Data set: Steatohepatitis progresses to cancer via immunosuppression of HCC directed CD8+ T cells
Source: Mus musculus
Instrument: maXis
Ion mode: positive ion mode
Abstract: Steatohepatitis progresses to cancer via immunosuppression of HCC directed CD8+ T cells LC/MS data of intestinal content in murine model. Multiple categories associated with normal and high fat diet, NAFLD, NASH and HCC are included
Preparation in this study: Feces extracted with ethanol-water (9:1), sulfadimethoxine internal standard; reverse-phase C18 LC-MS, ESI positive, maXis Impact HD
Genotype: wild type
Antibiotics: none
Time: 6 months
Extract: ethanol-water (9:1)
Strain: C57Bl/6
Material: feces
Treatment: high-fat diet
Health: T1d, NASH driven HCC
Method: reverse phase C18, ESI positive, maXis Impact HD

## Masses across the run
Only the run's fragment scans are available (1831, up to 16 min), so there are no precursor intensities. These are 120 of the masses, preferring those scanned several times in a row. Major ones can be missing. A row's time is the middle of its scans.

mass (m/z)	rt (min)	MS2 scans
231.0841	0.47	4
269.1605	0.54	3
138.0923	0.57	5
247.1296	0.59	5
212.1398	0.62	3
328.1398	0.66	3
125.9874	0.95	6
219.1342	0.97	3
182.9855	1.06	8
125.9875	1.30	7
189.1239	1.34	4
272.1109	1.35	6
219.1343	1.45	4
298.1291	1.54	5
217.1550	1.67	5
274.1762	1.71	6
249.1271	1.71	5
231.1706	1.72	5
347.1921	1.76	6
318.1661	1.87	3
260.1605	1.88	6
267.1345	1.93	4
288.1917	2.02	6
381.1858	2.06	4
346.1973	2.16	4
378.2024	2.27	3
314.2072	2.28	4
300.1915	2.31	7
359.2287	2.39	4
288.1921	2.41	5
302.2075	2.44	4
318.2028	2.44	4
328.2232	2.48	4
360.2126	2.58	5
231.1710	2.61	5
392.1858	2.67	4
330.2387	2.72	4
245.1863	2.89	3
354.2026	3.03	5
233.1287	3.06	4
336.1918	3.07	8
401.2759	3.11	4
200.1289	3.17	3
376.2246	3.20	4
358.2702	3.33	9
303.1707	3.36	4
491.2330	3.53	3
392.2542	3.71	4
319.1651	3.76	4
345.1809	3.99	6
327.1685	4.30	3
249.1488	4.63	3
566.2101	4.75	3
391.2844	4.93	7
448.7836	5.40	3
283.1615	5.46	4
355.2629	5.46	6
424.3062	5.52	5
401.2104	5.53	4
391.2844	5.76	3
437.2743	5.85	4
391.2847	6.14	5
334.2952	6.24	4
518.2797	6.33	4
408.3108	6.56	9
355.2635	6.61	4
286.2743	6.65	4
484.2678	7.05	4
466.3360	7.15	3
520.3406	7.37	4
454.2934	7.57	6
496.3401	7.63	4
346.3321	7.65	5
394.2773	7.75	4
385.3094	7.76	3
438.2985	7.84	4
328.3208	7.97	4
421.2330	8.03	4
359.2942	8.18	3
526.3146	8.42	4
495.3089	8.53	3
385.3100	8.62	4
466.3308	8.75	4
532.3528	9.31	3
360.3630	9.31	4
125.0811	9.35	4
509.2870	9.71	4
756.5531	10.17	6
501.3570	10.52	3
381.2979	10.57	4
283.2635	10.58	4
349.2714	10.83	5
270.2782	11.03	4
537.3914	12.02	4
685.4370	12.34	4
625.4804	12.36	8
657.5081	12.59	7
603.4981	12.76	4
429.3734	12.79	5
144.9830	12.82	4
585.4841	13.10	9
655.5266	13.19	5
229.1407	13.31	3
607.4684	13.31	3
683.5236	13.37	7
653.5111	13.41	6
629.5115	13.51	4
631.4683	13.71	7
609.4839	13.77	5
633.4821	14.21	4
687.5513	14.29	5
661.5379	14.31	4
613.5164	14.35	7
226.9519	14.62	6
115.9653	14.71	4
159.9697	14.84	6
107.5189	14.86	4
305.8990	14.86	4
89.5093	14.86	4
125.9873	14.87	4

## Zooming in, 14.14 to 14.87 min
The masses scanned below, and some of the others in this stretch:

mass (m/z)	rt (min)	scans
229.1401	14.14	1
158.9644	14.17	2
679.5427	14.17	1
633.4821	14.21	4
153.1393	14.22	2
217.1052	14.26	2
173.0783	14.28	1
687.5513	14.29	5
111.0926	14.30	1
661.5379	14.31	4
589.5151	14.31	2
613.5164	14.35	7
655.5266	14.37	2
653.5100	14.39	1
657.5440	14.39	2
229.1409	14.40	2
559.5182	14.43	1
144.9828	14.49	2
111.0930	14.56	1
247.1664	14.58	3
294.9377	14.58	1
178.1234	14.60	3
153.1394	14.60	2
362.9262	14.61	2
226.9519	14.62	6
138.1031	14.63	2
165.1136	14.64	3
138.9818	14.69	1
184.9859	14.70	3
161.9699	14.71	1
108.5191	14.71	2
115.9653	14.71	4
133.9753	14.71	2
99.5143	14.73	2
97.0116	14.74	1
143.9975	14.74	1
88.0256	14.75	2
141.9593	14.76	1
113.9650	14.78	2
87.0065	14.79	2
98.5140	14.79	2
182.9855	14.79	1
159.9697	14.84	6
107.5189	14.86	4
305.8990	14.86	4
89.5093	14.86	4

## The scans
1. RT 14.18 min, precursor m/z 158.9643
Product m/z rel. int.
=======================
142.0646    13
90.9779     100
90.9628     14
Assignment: Reads as salt cluster ion. This scan alone may not settle the call.

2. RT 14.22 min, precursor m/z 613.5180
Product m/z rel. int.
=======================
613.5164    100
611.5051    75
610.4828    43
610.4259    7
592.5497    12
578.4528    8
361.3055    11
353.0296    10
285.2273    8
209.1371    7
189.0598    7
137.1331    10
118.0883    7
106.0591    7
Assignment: Small ions: 137.1331 C10H17+.

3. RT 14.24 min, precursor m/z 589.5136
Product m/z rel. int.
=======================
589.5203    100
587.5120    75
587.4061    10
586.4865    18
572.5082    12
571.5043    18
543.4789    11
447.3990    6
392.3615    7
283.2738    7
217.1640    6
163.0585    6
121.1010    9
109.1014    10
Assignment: Precursor loses H2O to 571.5043. Small ions: 109.1014 C8H13+.

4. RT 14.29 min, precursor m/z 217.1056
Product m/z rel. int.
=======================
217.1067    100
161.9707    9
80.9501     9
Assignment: Reads as inorganic or metal-containing ion. This scan alone may not settle the call.

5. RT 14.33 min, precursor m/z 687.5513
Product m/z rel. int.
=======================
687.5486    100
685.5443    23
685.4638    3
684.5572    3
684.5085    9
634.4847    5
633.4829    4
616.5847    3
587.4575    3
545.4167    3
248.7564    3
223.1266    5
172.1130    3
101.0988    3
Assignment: Small ions: 172.1130 C12H14N+.

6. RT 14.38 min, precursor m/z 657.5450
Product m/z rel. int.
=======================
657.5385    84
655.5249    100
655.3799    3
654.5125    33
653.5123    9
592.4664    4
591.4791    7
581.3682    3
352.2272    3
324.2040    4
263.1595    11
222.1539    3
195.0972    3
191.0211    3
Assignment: Reads as inorganic or metal-containing ion.

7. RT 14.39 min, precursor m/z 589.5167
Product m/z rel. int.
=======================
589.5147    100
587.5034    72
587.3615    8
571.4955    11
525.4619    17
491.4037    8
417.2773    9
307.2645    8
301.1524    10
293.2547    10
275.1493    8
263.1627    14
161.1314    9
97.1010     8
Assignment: Small ions: 97.1010 C7H13+.

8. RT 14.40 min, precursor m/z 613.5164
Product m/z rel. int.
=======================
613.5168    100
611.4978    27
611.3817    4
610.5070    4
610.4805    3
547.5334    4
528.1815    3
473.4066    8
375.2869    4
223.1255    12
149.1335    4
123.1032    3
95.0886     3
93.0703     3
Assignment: Small ions: 149.1335 C11H17+, 93.0703 C7H9+.

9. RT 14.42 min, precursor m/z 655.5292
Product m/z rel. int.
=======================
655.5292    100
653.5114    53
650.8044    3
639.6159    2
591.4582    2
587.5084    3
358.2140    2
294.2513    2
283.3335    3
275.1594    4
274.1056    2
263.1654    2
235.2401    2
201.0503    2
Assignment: Tentative composition C40H72NaO5+. This scan alone may not settle the call.

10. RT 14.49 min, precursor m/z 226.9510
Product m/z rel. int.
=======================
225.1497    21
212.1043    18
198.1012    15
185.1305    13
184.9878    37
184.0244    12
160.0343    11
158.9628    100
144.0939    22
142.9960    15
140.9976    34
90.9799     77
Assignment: Reads as salt cluster ion. This scan alone may not settle the call.

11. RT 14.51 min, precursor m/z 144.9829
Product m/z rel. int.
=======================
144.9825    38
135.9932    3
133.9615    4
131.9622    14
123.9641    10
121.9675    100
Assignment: Reads as inorganic or metal-containing ion.

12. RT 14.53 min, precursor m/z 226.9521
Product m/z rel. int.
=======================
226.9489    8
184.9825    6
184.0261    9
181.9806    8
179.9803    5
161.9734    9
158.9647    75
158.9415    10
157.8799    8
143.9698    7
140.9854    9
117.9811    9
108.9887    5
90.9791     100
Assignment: Reads as salt cluster ion.

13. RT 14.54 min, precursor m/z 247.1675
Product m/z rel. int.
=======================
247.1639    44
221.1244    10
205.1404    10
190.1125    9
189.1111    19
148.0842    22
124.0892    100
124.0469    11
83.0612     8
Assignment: Tentative composition C12H19N6+. This scan alone may not settle the call. Much of the strong signal is not assigned to this ion.

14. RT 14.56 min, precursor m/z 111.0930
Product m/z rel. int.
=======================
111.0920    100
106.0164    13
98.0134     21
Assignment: Tentative composition C6H11N2+.

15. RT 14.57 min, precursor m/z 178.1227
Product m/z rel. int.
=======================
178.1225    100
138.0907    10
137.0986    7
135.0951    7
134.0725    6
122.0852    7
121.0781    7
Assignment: Tentative composition C11H16NO+. This scan alone may not settle the call.

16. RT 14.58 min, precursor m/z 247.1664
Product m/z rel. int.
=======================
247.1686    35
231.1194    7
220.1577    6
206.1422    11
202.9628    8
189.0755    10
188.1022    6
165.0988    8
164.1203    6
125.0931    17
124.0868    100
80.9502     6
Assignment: Composition C12H19N6+; not identified further. This scan alone may not settle the call.
Peak formulas, by exact mass: 124.0868: C6H10N3+; 164.1203: C9H14N3+; 206.1422: C10H16N5+; 220.1577: C11H18N5+; 247.1686: precursor

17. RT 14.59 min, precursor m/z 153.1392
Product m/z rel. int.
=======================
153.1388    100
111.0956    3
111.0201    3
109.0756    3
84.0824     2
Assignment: Tentative composition C9H17N2+.

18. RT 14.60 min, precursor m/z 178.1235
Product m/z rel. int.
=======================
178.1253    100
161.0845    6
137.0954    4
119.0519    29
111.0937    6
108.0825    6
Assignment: Composition C11H16NO+; not identified further. This scan alone may not settle the call.

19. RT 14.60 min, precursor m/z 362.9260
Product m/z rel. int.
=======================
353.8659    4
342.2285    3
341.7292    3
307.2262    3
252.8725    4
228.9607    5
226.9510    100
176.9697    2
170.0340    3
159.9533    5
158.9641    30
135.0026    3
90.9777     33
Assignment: Reads as salt cluster ion.

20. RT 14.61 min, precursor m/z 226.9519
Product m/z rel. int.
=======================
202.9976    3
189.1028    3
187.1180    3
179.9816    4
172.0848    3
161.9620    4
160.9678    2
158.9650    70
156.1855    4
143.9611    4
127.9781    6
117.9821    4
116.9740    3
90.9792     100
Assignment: Reads as salt cluster ion.

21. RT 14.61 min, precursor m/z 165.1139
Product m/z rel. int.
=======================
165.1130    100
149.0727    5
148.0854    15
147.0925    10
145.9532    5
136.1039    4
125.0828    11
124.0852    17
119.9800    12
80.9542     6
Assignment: Small ions: 125.0828 C5H9N4+.

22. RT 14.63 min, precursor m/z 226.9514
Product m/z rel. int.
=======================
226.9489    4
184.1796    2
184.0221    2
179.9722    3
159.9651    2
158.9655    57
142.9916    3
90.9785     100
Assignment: Reads as salt cluster ion.

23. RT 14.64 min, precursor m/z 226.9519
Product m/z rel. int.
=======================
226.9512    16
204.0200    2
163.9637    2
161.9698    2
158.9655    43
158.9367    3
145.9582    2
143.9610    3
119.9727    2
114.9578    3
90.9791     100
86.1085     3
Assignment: Reads as salt cluster ion.

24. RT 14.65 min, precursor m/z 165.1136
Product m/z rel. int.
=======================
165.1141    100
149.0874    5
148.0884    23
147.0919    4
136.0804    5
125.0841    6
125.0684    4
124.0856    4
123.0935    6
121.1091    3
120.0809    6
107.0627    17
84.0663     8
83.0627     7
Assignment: Composition C8H13N4+; not identified further. This scan alone may not settle the call.

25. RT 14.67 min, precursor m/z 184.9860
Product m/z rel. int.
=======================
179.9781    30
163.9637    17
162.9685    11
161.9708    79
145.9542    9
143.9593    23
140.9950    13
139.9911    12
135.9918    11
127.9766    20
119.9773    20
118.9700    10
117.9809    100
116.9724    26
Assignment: Reads as inorganic or metal-containing ion.

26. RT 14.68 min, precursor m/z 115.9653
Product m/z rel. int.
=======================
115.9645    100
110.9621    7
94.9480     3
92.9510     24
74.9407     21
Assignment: Reads as inorganic or metal-containing ion.

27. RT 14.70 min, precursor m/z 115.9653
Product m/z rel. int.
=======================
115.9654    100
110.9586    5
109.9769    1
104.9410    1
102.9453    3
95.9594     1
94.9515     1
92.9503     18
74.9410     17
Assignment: Reads as inorganic or metal-containing ion.

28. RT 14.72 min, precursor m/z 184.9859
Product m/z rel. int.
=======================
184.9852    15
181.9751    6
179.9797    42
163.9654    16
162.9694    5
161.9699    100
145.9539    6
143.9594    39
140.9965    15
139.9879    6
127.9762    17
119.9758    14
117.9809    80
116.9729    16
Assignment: Reads as inorganic or metal-containing ion.

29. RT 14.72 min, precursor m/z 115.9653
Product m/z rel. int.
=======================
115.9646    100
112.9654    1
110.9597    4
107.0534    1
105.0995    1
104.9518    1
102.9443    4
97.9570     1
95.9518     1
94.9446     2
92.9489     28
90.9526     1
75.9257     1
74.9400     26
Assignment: Reads as inorganic or metal-containing ion.

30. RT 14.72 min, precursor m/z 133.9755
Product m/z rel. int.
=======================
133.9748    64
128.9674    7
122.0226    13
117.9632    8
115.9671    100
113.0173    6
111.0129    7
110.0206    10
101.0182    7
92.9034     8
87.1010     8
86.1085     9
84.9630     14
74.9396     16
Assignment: Reads as inorganic or metal-containing ion.

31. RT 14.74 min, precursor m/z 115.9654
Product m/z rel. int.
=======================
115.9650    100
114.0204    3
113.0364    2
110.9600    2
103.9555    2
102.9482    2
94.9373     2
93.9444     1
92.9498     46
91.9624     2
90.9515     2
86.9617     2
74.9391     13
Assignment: Reads as inorganic or metal-containing ion.

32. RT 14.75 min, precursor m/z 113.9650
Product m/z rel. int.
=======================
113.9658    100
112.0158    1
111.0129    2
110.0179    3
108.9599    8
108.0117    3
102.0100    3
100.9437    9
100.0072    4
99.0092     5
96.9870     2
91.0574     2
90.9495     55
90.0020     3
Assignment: Reads as inorganic or metal-containing ion.

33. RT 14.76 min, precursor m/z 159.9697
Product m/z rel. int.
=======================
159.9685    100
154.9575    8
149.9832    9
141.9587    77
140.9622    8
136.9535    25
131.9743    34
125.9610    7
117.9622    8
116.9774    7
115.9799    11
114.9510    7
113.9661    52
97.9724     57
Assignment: Reads as inorganic or metal-containing ion.

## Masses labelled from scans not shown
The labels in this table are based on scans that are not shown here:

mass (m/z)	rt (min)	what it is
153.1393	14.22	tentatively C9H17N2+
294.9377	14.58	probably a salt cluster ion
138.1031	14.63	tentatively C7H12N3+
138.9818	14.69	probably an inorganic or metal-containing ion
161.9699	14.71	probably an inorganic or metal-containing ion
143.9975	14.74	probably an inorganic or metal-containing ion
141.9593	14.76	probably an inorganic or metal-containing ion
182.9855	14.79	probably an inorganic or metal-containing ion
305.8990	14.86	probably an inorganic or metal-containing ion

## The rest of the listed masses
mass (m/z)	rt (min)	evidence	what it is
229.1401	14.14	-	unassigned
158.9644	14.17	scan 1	probably a salt cluster ion
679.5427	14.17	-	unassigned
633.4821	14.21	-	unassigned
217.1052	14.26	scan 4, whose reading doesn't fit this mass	unassigned
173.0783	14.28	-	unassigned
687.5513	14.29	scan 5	unassigned
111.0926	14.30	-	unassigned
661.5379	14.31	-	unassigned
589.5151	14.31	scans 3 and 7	unassigned
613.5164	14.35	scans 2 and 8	unassigned
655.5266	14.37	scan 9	tentatively C40H72NaO5+
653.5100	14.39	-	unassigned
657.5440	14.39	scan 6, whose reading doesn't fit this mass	unassigned
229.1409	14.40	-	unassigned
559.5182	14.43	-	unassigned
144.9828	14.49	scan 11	probably an inorganic or metal-containing ion
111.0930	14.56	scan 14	tentatively C6H11N2+
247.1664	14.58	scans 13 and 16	tentatively C12H19N6+ (the spectrum may be mixed)
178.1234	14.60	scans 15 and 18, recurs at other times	tentatively C11H16NO+ (perhaps background, or a peak's tail)
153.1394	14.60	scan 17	tentatively C9H17N2+
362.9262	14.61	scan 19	probably a salt cluster ion
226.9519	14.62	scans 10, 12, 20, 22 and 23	probably a salt cluster ion
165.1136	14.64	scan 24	probably C8H13N4+
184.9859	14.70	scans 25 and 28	probably an inorganic or metal-containing ion
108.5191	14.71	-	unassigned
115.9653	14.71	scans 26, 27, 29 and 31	probably an inorganic or metal-containing ion
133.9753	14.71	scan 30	probably an inorganic or metal-containing ion
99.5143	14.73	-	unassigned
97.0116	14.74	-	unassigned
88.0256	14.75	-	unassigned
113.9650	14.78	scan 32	probably an inorganic or metal-containing ion
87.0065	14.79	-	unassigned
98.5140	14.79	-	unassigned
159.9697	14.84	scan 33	probably an inorganic or metal-containing ion
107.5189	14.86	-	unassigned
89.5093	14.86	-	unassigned